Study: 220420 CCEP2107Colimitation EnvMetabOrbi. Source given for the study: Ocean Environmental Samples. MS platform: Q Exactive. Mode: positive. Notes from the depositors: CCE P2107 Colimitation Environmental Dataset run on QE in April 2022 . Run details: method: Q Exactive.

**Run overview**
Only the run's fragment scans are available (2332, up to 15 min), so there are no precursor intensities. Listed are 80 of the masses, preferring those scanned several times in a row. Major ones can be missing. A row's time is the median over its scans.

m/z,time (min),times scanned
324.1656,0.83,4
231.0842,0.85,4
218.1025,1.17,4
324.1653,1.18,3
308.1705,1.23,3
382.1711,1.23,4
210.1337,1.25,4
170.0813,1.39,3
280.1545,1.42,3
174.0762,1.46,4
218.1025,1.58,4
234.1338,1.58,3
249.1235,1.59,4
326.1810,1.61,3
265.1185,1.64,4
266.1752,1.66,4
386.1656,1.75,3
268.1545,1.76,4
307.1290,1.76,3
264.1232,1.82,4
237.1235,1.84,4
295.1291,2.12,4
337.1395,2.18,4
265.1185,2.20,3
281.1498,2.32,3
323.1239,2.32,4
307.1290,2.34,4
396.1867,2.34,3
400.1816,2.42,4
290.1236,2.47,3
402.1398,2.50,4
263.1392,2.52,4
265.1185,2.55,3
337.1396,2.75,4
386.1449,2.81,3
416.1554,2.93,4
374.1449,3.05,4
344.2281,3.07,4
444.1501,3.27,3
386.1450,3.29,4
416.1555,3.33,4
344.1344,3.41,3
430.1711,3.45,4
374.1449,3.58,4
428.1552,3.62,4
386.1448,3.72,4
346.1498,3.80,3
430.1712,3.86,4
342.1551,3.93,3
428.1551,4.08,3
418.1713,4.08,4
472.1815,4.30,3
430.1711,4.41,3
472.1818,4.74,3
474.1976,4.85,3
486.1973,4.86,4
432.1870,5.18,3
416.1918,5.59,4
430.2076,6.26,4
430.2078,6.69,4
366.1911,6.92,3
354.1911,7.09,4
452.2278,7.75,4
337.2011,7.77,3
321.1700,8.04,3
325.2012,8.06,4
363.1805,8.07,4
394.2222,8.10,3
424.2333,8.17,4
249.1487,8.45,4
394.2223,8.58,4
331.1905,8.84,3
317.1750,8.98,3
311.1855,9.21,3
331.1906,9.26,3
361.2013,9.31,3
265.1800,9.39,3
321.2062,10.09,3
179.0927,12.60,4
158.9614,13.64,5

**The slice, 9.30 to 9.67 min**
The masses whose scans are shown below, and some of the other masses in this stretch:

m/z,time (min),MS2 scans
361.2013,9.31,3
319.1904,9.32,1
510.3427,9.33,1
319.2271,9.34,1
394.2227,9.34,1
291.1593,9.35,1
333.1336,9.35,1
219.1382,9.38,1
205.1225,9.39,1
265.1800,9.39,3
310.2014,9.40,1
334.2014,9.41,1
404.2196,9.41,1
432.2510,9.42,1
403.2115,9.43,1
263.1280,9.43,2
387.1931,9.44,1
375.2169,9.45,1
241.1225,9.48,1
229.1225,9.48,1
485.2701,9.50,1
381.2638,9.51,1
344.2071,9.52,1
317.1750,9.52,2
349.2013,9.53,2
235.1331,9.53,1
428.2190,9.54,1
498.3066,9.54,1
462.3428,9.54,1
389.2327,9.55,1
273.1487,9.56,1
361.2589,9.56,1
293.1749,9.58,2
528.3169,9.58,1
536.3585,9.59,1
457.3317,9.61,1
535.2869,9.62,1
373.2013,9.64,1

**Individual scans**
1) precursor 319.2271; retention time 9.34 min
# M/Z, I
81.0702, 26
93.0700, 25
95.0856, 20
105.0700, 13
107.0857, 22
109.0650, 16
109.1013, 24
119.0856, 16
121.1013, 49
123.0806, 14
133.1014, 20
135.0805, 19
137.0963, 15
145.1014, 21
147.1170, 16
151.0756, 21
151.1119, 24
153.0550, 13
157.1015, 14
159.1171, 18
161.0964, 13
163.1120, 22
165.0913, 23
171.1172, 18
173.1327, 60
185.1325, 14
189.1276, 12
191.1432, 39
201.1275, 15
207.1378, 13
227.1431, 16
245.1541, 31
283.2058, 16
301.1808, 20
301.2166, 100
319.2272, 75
Ion formula C20H31O3+; adduct and structure open.
Peak assignments:
81.0702 = C6H9+
93.0700 = C7H9+
95.0856 = C7H11+
105.0700 = C8H9+
107.0857 = C8H11+
109.0650 = C7H9O+
109.1013 = C8H13+
119.0856 = C9H11+
121.1013 = C9H13+ loss of C11H18O3
123.0806 = C8H11O+ loss of C12H20O2
133.1014 = C10H13+ loss of C10H18O3
135.0805 = C9H11O+ loss of C11H20O2
137.0963 = C9H13O+ loss of C11H18O2
145.1014 = C11H13+ loss of C9H18O3
147.1170 = C11H15+ loss of C9H16O3
151.0756 = C9H11O2+ loss of C11H20O
151.1119 = C10H15O+ loss of C10H16O2
153.0550 = C8H9O3+ loss of C12H22
157.1015 = C12H13+ loss of C8H18O3
159.1171 = C12H15+ loss of C8H16O3
161.0964 = C11H13O+ loss of C9H18O2
163.1120 = C11H15O+ loss of C9H16O2
165.0913 = C10H13O2+ loss of C10H18O
171.1172 = C13H15+ loss of C7H16O3
173.1327 = C13H17+ loss of C7H14O3
185.1325 = C14H17+ loss of C6H14O3
189.1276 = C13H17O+ loss of C7H14O2
191.1432 = C13H19O+ loss of C7H12O2
201.1275 = C14H17O+ loss of C6H14O2
207.1378 = C13H19O2+ loss of C7H12O
245.1541 = C16H21O2+ loss of C4H10O
283.2058 = C20H27O+ loss of 2 H2O
301.2166 = C20H29O2+ loss of H2O
319.2272 = C20H31O3+ (precursor)

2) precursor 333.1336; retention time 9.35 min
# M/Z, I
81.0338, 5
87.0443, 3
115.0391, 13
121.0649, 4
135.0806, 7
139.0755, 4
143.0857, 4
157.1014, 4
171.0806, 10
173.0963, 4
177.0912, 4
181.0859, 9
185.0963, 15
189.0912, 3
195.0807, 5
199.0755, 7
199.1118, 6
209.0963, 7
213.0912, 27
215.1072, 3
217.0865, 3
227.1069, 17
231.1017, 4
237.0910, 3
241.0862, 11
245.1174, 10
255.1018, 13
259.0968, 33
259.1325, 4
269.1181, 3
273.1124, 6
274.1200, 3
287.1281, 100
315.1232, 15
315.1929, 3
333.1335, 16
Ion formula C18H21O6+; adduct and structure open.
Peak assignments:
81.0338 = C5H5O+
115.0391 = C5H7O3+
135.0806 = C9H11O+ loss of C9H10O5
139.0755 = C8H11O2+ loss of C10H10O4
157.1014 = C12H13+ loss of C6H8O6
171.0806 = C12H11O+ loss of C6H10O5
173.0963 = C12H13O+ loss of C6H8O5
177.0912 = C11H13O2+ loss of C7H8O4
181.0859 = C10H13O3+ loss of C8H8O3
185.0963 = C13H13O+ loss of C5H8O5
195.0807 = C14H11O+ loss of C4H10O5
199.0755 = C13H11O2+ loss of C5H10O4
199.1118 = C14H15O+ loss of C4H6O5
209.0963 = C15H13O+ loss of C3H8O5
213.0912 = C14H13O2+ loss of C4H8O4
227.1069 = C15H15O2+ loss of C3H6O4
241.0862 = C15H13O3+ loss of C3H8O3
245.1174 = C15H17O3+ loss of C3H4O3
255.1018 = C16H15O3+ loss of C2H6O3
259.0968 = C15H15O4+ loss of C3H6O2
259.1325 = C16H19O3+ loss of C2H2O3
273.1124 = C16H17O4+ loss of C2H4O2
287.1281 = C17H19O4+ loss of CH2O2
315.1232 = C18H19O5+ loss of H2O
333.1335 = C18H21O6+ (precursor)

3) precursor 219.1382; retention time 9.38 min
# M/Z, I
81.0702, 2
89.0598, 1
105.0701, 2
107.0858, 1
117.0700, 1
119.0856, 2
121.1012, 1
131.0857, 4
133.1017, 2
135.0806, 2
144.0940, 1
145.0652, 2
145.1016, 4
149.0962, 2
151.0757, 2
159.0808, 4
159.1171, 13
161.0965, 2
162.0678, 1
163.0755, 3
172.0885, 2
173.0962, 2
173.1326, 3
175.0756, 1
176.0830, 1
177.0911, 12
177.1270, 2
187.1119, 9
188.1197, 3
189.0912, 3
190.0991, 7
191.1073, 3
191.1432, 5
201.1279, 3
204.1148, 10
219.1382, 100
Ion formula C14H19O2+; adduct and structure open.
Peak assignments:
81.0702 = C6H9+ loss of C8H10O2
105.0701 = C8H9+ loss of C6H10O2
107.0858 = C8H11+ loss of C6H8O2
117.0700 = C9H9+ loss of C5H10O2
119.0856 = C9H11+ loss of C5H8O2
121.1012 = C9H13+ loss of C5H6O2
131.0857 = C10H11+ loss of C4H8O2
133.1017 = C10H13+ loss of C4H6O2
135.0806 = C9H11O+ loss of C5H8O
145.0652 = C10H9O+ loss of C4H10O
145.1016 = C11H13+ loss of C3H6O2
149.0962 = C10H13O+ loss of C4H6O
151.0757 = C9H11O2+ loss of C5H8
159.0808 = C11H11O+ loss of C3H8O
159.1171 = C12H15+ loss of C2H4O2
161.0965 = C11H13O+ loss of C3H6O
163.0755 = C10H11O2+ loss of C4H8
172.0885 = C12H12O+•
173.0962 = C12H13O+ loss of C2H6O
173.1326 = C13H17+ loss of CH2O2
175.0756 = C11H11O2+ loss of C3H8
177.0911 = C11H13O2+ loss of C3H6
177.1270 = C12H17O+ loss of C2H2O
187.1119 = C13H15O+ loss of CH4O
188.1197 = C13H16O+•
189.0912 = C12H13O2+ loss of C2H6
190.0991 = C12H14O2+•
191.1073 = C12H15O2+ loss of C2H4
191.1432 = C13H19O+ loss of CO
201.1279 = C14H17O+ loss of H2O
204.1148 = C13H16O2+•
219.1382 = C14H19O2+ (precursor)

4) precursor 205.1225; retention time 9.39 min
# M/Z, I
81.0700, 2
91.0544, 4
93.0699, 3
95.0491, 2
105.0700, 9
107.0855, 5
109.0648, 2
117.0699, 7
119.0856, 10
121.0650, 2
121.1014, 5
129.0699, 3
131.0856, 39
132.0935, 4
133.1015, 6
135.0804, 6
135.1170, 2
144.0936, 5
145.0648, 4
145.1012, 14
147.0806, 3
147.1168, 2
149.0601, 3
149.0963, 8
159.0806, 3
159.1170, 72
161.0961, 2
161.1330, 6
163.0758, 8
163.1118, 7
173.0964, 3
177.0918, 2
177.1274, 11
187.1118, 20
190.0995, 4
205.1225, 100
Ion formula C13H17O2+; adduct and structure open.
Peak assignments:
91.0544 = C7H7+ loss of C6H10O2
93.0699 = C7H9+ loss of C6H8O2
105.0700 = C8H9+ loss of C5H8O2
107.0855 = C8H11+ loss of C5H6O2
117.0699 = C9H9+ loss of C4H8O2
119.0856 = C9H11+ loss of C4H6O2
121.1014 = C9H13+ loss of C4H4O2
131.0856 = C10H11+ loss of C3H6O2
133.1015 = C10H13+ loss of C3H4O2
135.0804 = C9H11O+ loss of C4H6O
145.0648 = C10H9O+ loss of C3H8O
145.1012 = C11H13+ loss of C2H4O2
149.0963 = C10H13O+ loss of C3H4O
159.1170 = C12H15+ loss of CH2O2
161.1330 = C12H17+ loss of CO2
163.0758 = C10H11O2+ loss of C3H6
163.1118 = C11H15O+ loss of C2H2O
177.1274 = C12H17O+ loss of CO
187.1118 = C13H15O+ loss of H2O
205.1225 = C13H17O2+ (precursor)

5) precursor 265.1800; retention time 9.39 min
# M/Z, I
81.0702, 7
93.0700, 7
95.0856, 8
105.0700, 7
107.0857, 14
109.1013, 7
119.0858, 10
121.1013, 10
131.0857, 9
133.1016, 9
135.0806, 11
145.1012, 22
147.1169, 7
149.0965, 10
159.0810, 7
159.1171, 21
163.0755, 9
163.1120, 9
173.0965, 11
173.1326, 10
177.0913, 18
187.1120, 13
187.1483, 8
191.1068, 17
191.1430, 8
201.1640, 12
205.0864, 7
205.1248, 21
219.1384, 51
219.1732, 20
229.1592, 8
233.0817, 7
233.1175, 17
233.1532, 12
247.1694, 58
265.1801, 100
Ion formula C16H25O3+; adduct and structure open.
Peak assignments:
81.0702 = C6H9+ loss of C10H16O3
93.0700 = C7H9+ loss of C9H16O3
95.0856 = C7H11+ loss of C9H14O3
105.0700 = C8H9+ loss of C8H16O3
107.0857 = C8H11+ loss of C8H14O3
109.1013 = C8H13+ loss of C8H12O3
119.0858 = C9H11+ loss of C7H14O3
121.1013 = C9H13+ loss of C7H12O3
131.0857 = C10H11+ loss of C6H14O3
133.1016 = C10H13+ loss of C6H12O3
135.0806 = C9H11O+ loss of C7H14O2
145.1012 = C11H13+ loss of C5H12O3
147.1169 = C11H15+ loss of C5H10O3
149.0965 = C10H13O+ loss of C6H12O2
159.1171 = C12H15+ loss of C4H10O3
163.0755 = C10H11O2+ loss of C6H14O
163.1120 = C11H15O+ loss of C5H10O2
173.1326 = C13H17+ loss of C3H8O3
177.0913 = C11H13O2+ loss of C5H12O
187.1120 = C13H15O+
187.1483 = C14H19+ loss of C2H6O3
191.1068 = C12H15O2+ loss of C4H10O
191.1430 = C13H19O+ loss of C3H6O2
201.1640 = C15H21+ loss of CH2O2 + H2O
219.1384 = C14H19O2+ loss of C2H6O
229.1592 = C16H21O+ loss of 2 H2O
233.1532 = C15H21O2+ loss of CH4O
247.1694 = C16H23O2+ loss of H2O
265.1801 = C16H25O3+ (precursor)

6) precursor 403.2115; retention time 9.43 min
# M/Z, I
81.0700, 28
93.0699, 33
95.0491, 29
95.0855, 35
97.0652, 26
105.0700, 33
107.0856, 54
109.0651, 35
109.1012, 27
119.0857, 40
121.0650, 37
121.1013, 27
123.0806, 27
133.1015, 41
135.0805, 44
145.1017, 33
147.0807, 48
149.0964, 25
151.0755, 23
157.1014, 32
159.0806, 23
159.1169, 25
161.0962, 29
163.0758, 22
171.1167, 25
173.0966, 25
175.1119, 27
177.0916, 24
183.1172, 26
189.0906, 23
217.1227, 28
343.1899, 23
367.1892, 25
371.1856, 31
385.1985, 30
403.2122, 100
Ion formula C23H31O6+; adduct and structure open.
Peak assignments:
81.0700 = C6H9+
93.0699 = C7H9+
95.0491 = C6H7O+
95.0855 = C7H11+
97.0652 = C6H9O+
105.0700 = C8H9+
107.0856 = C8H11+
109.0651 = C7H9O+
109.1012 = C8H13+
119.0857 = C9H11+
121.0650 = C8H9O+
121.1013 = C9H13+
123.0806 = C8H11O+
133.1015 = C10H13+
135.0805 = C9H11O+
145.1017 = C11H13+
147.0807 = C10H11O+
149.0964 = C10H13O+
151.0755 = C9H11O2+
157.1014 = C12H13+
159.0806 = C11H11O+
159.1169 = C12H15+
161.0962 = C11H13O+
163.0758 = C10H11O2+
171.1167 = C13H15+
173.0966 = C12H13O+
175.1119 = C12H15O+
177.0916 = C11H13O2+
183.1172 = C14H15+
189.0906 = C12H13O2+
217.1227 = C14H17O2+ loss of C9H14O4
343.1899 = C21H27O4+ loss of C2H4O2
371.1856 = C22H27O5+ loss of CH4O
403.2122 = C23H31O6+ (precursor)

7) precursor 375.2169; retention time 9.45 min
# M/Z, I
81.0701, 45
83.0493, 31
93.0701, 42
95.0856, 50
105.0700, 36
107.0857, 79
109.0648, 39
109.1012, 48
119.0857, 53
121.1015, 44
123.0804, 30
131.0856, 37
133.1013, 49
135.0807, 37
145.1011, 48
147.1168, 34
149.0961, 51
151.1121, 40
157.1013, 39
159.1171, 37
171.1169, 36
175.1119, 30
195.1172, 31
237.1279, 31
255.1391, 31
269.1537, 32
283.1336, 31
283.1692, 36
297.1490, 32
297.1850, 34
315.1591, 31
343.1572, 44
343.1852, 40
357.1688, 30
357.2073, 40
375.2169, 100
Ion formula C22H31O5+; adduct and structure open.
Peak assignments:
81.0701 = C6H9+
83.0493 = C5H7O+
93.0701 = C7H9+
95.0856 = C7H11+
105.0700 = C8H9+
107.0857 = C8H11+
109.0648 = C7H9O+
109.1012 = C8H13+
119.0857 = C9H11+
121.1015 = C9H13+
123.0804 = C8H11O+
131.0856 = C10H11+
133.1013 = C10H13+
135.0807 = C9H11O+
145.1011 = C11H13+
147.1168 = C11H15+
149.0961 = C10H13O+
151.1121 = C10H15O+
157.1013 = C12H13+
159.1171 = C12H15+
171.1169 = C13H15+
175.1119 = C12H15O+
195.1172 = C15H15+ loss of C7H16O5
255.1391 = C17H19O2+ loss of C5H12O3
269.1537 = C18H21O2+ loss of C4H10O3
283.1692 = C19H23O2+ loss of C3H8O3
297.1490 = C19H21O3+
297.1850 = C20H25O2+ loss of C2H6O3
315.1591 = C19H23O4+ loss of C3H8O
357.2073 = C22H29O4+ loss of H2O
375.2169 = C22H31O5+ (precursor)

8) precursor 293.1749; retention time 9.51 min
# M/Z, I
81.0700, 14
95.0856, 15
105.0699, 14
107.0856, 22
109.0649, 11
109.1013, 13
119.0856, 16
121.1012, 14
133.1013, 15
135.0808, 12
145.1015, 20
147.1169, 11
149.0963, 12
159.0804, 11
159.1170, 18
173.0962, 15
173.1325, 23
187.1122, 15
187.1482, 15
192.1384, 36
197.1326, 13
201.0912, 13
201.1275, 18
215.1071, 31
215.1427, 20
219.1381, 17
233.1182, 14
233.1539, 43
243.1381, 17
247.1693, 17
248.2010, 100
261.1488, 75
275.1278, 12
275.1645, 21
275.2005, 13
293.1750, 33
Ion formula C17H25O4+; adduct and structure open.
Peak assignments:
81.0700 = C6H9+
95.0856 = C7H11+ loss of C10H14O4
105.0699 = C8H9+ loss of C9H16O4
107.0856 = C8H11+ loss of C9H14O4
109.0649 = C7H9O+ loss of C10H16O3
109.1013 = C8H13+ loss of C9H12O4
119.0856 = C9H11+ loss of C8H14O4
121.1012 = C9H13+ loss of C8H12O4
133.1013 = C10H13+ loss of C7H12O4
135.0808 = C9H11O+ loss of C8H14O3
145.1015 = C11H13+ loss of C6H12O4
147.1169 = C11H15+ loss of C6H10O4
149.0963 = C10H13O+ loss of C7H12O3
159.0804 = C11H11O+ loss of C6H14O3
159.1170 = C12H15+ loss of C5H10O4
173.0962 = C12H13O+ loss of C5H12O3
173.1325 = C13H17+ loss of C4H8O4
187.1122 = C13H15O+ loss of C4H10O3
187.1482 = C14H19+ loss of C3H6O4
197.1326 = C15H17+
201.1275 = C14H17O+ loss of C3H8O3
215.1071 = C14H15O2+
215.1427 = C15H19O+ loss of C2H6O3
219.1381 = C14H19O2+ loss of C3H6O2
233.1182 = C14H17O3+ loss of C3H8O
233.1539 = C15H21O2+ loss of C2H4O2
243.1381 = C16H19O2+
247.1693 = C16H23O2+ loss of CH2O2
261.1488 = C16H21O3+ loss of CH4O
275.1645 = C17H23O3+ loss of H2O
293.1750 = C17H25O4+ (precursor)

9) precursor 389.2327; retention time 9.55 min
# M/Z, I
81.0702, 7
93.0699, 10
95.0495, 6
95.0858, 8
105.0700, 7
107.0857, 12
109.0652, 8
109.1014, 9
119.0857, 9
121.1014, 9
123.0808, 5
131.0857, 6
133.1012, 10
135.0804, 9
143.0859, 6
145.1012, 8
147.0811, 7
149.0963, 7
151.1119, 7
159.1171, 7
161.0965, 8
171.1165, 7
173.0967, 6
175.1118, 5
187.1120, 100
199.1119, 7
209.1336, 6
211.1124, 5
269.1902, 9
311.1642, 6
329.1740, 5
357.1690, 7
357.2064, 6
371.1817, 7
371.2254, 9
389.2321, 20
Ion formula C23H33O5+; adduct and structure open. Class: Prenol lipids.
Peak assignments:
81.0702 = C6H9+
93.0699 = C7H9+
95.0495 = C6H7O+
95.0858 = C7H11+
105.0700 = C8H9+
107.0857 = C8H11+
109.0652 = C7H9O+
109.1014 = C8H13+
119.0857 = C9H11+
121.1014 = C9H13+
123.0808 = C8H11O+
131.0857 = C10H11+
133.1012 = C10H13+
135.0804 = C9H11O+
143.0859 = C11H11+
145.1012 = C11H13+
147.0811 = C10H11O+
149.0963 = C10H13O+
151.1119 = C10H15O+
159.1171 = C12H15+
161.0965 = C11H13O+
171.1165 = C13H15+
173.0967 = C12H13O+
175.1118 = C12H15O+
187.1120 = C13H15O+
199.1119 = C14H15O+ loss of C9H18O4
209.1336 = C16H17+ loss of C7H16O5
211.1124 = C15H15O+ loss of C8H18O4
269.1902 = C19H25O+ loss of C4H8O4
311.1642 = C20H23O3+
329.1740 = C20H25O4+ loss of C3H8O
357.2064 = C22H29O4+ loss of CH4O
389.2321 = C23H33O5+ (precursor)

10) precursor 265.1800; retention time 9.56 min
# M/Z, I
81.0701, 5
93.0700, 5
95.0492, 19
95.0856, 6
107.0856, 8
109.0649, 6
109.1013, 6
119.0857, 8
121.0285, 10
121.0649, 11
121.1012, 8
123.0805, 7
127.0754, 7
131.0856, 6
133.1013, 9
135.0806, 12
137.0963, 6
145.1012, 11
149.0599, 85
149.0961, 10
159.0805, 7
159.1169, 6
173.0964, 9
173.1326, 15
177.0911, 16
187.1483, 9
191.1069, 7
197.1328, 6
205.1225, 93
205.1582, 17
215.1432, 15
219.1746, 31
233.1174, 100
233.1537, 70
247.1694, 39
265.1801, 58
Ion C16H25O3+, likely [M+H]+ of C16H24O3; structure open.
Peak assignments:
81.0701 = C6H9+ loss of C10H16O3
93.0700 = C7H9+ loss of C9H16O3
95.0492 = C6H7O+ loss of C10H18O2
95.0856 = C7H11+ loss of C9H14O3
107.0856 = C8H11+ loss of C8H14O3
109.0649 = C7H9O+ loss of C9H16O2
109.1013 = C8H13+ loss of C8H12O3
119.0857 = C9H11+ loss of C7H14O3
121.0285 = C7H5O2+ loss of C9H20O
121.0649 = C8H9O+ loss of C8H16O2
121.1012 = C9H13+ loss of C7H12O3
123.0805 = C8H11O+ loss of C8H14O2
127.0754 = C7H11O2+ loss of C9H14O
131.0856 = C10H11+ loss of C6H14O3
133.1013 = C10H13+ loss of C6H12O3
135.0806 = C9H11O+ loss of C7H14O2
137.0963 = C9H13O+ loss of C7H12O2
145.1012 = C11H13+ loss of C5H12O3
149.0599 = C9H9O2+ loss of C7H16O
149.0961 = C10H13O+ loss of C6H12O2
159.1169 = C12H15+ loss of C4H10O3
173.1326 = C13H17+ loss of C3H8O3
177.0911 = C11H13O2+ loss of C5H12O
187.1483 = C14H19+ loss of C2H6O3
191.1069 = C12H15O2+ loss of C4H10O
197.1328 = C15H17+
205.1225 = C13H17O2+ loss of C3H8O
205.1582 = C14H21O+ loss of C2H4O2
215.1432 = C15H19O+
219.1746 = C15H23O+ loss of CH2O2
233.1537 = C15H21O2+ loss of CH4O
247.1694 = C16H23O2+ loss of H2O
265.1801 = C16H25O3+ (precursor)

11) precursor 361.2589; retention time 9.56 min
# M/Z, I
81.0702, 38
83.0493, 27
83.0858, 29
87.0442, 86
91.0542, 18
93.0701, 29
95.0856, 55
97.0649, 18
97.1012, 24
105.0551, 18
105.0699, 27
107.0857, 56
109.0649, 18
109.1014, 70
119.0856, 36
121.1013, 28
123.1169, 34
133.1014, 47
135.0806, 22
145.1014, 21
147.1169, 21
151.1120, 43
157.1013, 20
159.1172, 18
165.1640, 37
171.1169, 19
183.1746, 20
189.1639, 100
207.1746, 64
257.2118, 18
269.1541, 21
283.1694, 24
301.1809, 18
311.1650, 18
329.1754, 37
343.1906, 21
Ion C19H37O6+, likely [M+H]+ of C19H36O6; structure open.
Peak assignments:
81.0702 = C6H9+
83.0493 = C5H7O+
83.0858 = C6H11+
87.0442 = C4H7O2+
91.0542 = C7H7+
93.0701 = C7H9+
95.0856 = C7H11+
97.0649 = C6H9O+
97.1012 = C7H13+
105.0551 = C4H9O3+
105.0699 = C8H9+
107.0857 = C8H11+
109.0649 = C7H9O+
109.1014 = C8H13+
119.0856 = C9H11+
121.1013 = C9H13+
123.1169 = C9H15+
133.1014 = C10H13+
135.0806 = C9H11O+
145.1014 = C11H13+
147.1169 = C11H15+
151.1120 = C10H15O+
157.1013 = C12H13+
159.1172 = C12H15+
165.1640 = C12H21+ loss of C7H16O6
171.1169 = C13H15+
183.1746 = C12H23O+ loss of C7H14O5
189.1639 = C14H21+
257.2118 = C15H29O3+ loss of C4H8O3

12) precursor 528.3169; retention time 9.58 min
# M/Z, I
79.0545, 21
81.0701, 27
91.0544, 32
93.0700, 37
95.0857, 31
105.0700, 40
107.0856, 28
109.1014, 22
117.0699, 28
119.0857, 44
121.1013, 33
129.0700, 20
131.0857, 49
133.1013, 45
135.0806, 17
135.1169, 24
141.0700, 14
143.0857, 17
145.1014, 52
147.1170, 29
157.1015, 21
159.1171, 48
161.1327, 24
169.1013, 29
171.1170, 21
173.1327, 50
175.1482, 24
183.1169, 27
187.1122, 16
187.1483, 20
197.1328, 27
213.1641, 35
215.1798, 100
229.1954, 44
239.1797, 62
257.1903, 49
Ion formula probably C27H46NO9+.
Peak assignments:
79.0545 = C6H7+
81.0701 = C6H9+
91.0544 = C7H7+
93.0700 = C7H9+
95.0857 = C7H11+
105.0700 = C8H9+
107.0856 = C8H11+
109.1014 = C8H13+
117.0699 = C9H9+
119.0857 = C9H11+
121.1013 = C9H13+
129.0700 = C10H9+
131.0857 = C10H11+
133.1013 = C10H13+
135.0806 = C9H11O+
135.1169 = C10H15+
141.0700 = C11H9+
143.0857 = C11H11+
145.1014 = C11H13+
147.1170 = C11H15+
157.1015 = C12H13+
159.1171 = C12H15+
161.1327 = C12H17+
169.1013 = C13H13+
171.1170 = C13H15+
173.1327 = C13H17+
175.1482 = C13H19+
183.1169 = C14H15+
187.1122 = C13H15O+
187.1483 = C14H19+
197.1328 = C15H17+
213.1641 = C16H21+
215.1798 = C16H23+
229.1954 = C17H25+
239.1797 = C18H23+
257.1903 = C18H25O+

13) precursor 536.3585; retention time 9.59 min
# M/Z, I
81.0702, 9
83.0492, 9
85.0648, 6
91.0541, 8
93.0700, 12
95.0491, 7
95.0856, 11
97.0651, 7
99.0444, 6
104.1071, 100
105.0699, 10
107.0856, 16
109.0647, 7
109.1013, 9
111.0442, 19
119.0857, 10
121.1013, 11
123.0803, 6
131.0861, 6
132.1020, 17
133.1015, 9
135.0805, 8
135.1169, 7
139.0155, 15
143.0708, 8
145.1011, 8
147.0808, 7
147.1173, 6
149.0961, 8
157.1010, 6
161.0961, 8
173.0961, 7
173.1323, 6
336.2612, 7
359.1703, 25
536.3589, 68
[M+H]+ of C30H49NO7; probably LDGCC 20:5, CCC=CCC=CCC=CCC=CCC=CCCCC(=O)OCC(O)COC(OCC[N+](C)(C)C)C(=O)[O-] or a near isomer.
Candidates for C30H49NO7 [M+H]+, with the chance of each:
LDGCC 20:5, CCC=CCC=CCC=CCC=CCC=CCCCC(=O)OCC(O)COC(OCC[N+](C)(C)C)C(=O)[O-] 0.23
other 0.77
Peak assignments:
81.0702 = C6H9+
83.0492 = C5H7O+
85.0648 = C5H9O+
91.0541 = C7H7+
93.0700 = C7H9+
95.0491 = C6H7O+
95.0856 = C7H11+
97.0651 = C6H9O+
99.0444 = C5H7O2+
104.1071 = C5H14NO+
105.0699 = C8H9+
107.0856 = C8H11+
109.0647 = C7H9O+
109.1013 = C8H13+
111.0442 = C6H7O2+
119.0857 = C9H11+
121.1013 = C9H13+
123.0803 = C8H11O+
131.0861 = C10H11+
132.1020 = C6H14NO2+
133.1015 = C10H13+
135.0805 = C9H11O+
135.1169 = C10H15+
143.0708 = C7H11O3+
145.1011 = C11H13+
147.0808 = C10H11O+
147.1173 = C11H15+
149.0961 = C10H13O+
157.1010 = C12H13+
161.0961 = C11H13O+
173.0961 = C12H13O+
173.1323 = C13H17+
536.3589 = C30H50NO7+ (precursor)

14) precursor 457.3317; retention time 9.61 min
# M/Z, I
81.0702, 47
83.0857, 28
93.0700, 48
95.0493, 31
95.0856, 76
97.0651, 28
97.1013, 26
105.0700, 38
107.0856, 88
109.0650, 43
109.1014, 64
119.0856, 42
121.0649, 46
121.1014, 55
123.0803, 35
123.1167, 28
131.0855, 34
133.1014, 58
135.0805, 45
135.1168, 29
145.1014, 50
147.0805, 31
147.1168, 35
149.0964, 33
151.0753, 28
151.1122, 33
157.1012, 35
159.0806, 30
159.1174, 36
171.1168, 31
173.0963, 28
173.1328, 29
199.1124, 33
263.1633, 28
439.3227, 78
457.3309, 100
Ion formula C29H45O4+; adduct and structure open.
Peak assignments:
81.0702 = C6H9+
83.0857 = C6H11+
93.0700 = C7H9+
95.0493 = C6H7O+
95.0856 = C7H11+
97.0651 = C6H9O+
97.1013 = C7H13+
105.0700 = C8H9+
107.0856 = C8H11+
109.0650 = C7H9O+
109.1014 = C8H13+
119.0856 = C9H11+
121.0649 = C8H9O+
121.1014 = C9H13+
123.0803 = C8H11O+
123.1167 = C9H15+
131.0855 = C10H11+
133.1014 = C10H13+
135.0805 = C9H11O+
135.1168 = C10H15+
145.1014 = C11H13+
147.0805 = C10H11O+
147.1168 = C11H15+
149.0964 = C10H13O+
151.0753 = C9H11O2+
151.1122 = C10H15O+
157.1012 = C12H13+
159.0806 = C11H11O+
159.1174 = C12H15+
171.1168 = C13H15+
173.0963 = C12H13O+
173.1328 = C13H17+
199.1124 = C14H15O+
457.3309 = C29H45O4+ (precursor)

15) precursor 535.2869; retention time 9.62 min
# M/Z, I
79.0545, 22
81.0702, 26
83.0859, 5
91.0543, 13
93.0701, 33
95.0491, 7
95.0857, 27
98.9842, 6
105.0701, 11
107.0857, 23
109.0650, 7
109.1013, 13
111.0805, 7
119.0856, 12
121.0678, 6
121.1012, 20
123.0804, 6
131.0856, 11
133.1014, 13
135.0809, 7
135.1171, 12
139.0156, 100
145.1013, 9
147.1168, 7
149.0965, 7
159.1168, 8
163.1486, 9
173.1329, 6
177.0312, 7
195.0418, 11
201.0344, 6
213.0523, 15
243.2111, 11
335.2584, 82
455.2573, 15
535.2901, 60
Small ions: 173.1329 C13H17+, 163.1486 C12H19+, 159.1168 C12H15+, 149.0965 C10H13O+, 147.1168 C11H15+, 145.1013 C11H13+, 135.1171 C10H15+, 135.0809 C9H11O+, 133.1014 C10H13+, 131.0856 C10H11+, 123.0804 C8H11O+, 121.1012 C9H13+, 119.0856 C9H11+, 111.0805 C7H11O+, 109.1013 C8H13+, 109.0650 C7H9O+, 107.0857 C8H11+, 105.0701 C8H9+, 95.0857 C7H11+, 95.0491 C6H7O+, 93.0701 C7H9+, 91.0543 C7H7+, 83.0859 C6H11+, 81.0702 C6H9+, 79.0545 C6H7+. Tentative formulas, best first: C27H44NaO9+, score 0.13.

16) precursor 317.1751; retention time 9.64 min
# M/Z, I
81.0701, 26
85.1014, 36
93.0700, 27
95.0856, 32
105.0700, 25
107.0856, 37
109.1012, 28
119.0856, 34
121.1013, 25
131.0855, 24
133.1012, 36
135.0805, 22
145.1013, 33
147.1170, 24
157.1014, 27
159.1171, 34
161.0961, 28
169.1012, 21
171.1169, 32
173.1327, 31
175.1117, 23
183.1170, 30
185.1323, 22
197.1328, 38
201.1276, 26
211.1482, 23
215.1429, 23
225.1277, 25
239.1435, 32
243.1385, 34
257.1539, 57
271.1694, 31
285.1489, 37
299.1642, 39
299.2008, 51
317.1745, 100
Ion C19H25O4+, likely [M+H]+ of C19H24O4; structure open.
Peak assignments:
81.0701 = C6H9+
85.1014 = C6H13+
93.0700 = C7H9+
95.0856 = C7H11+
105.0700 = C8H9+
107.0856 = C8H11+
109.1012 = C8H13+
119.0856 = C9H11+ loss of C10H14O4
121.1013 = C9H13+ loss of C10H12O4
131.0855 = C10H11+ loss of C9H14O4
133.1012 = C10H13+ loss of C9H12O4
135.0805 = C9H11O+ loss of C10H14O3
145.1013 = C11H13+ loss of C8H12O4
147.1170 = C11H15+ loss of C8H10O4
157.1014 = C12H13+ loss of C7H12O4
159.1171 = C12H15+ loss of C7H10O4
161.0961 = C11H13O+ loss of C8H12O3
169.1012 = C13H13+ loss of C6H12O4
171.1169 = C13H15+ loss of C6H10O4
173.1327 = C13H17+ loss of C6H8O4
175.1117 = C12H15O+ loss of C7H10O3
183.1170 = C14H15+ loss of C5H10O4
185.1323 = C14H17+ loss of C5H8O4
197.1328 = C15H17+ loss of C4H8O4
201.1276 = C14H17O+ loss of C5H8O3
211.1482 = C16H19+ loss of C3H6O4
215.1429 = C15H19O+ loss of C4H6O3
225.1277 = C16H17O+ loss of C3H8O3
239.1435 = C17H19O+ loss of C2H6O3
243.1385 = C16H19O2+ loss of C3H6O2
257.1539 = C17H21O2+ loss of C2H4O2
271.1694 = C18H23O2+ loss of CH2O2
285.1489 = C18H21O3+ loss of CH4O
299.1642 = C19H23O3+ loss of H2O
317.1745 = C19H25O4+ (precursor)

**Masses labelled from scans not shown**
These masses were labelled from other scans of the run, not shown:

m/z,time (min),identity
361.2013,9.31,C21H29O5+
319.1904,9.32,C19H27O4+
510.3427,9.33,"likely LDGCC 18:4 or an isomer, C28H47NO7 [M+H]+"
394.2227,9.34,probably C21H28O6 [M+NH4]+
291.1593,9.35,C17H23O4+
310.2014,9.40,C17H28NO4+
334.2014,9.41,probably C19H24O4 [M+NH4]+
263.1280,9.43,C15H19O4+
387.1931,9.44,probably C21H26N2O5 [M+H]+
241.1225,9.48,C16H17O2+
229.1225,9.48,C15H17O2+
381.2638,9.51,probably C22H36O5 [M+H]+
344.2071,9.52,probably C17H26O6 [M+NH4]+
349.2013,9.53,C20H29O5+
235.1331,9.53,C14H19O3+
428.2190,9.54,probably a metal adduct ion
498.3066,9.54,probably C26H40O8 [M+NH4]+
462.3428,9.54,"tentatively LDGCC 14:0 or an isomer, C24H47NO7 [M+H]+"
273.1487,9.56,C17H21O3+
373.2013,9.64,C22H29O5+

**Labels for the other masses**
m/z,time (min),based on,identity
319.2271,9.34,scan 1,C20H31O3+
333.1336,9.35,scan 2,C18H21O6+
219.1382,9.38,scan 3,C14H19O2+
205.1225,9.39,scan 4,C13H17O2+
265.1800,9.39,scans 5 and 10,probably C16H24O3 [M+H]+
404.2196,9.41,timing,probably [M+NH4]+ of the molecule that gives 387.1931 (C21H26N2O5)
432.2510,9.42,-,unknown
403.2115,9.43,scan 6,C23H31O6+
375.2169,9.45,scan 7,C22H31O5+
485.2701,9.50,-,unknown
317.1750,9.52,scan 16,probably C19H24O4 [M+H]+
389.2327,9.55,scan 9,C23H33O5+
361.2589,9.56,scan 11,probably C19H36O6 [M+H]+
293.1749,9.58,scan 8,C17H25O4+
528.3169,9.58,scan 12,tentatively C27H46NO9+
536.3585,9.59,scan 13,"likely LDGCC 20:5 or an isomer, C30H49NO7 [M+H]+"
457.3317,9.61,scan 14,C29H45O4+
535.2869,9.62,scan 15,unknown

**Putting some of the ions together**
- At 9.44 min, 2 masses probably come from one molecule, C21H26N2O5: 387.1931 [M+H]+ and 404.2196 [M+NH4]+.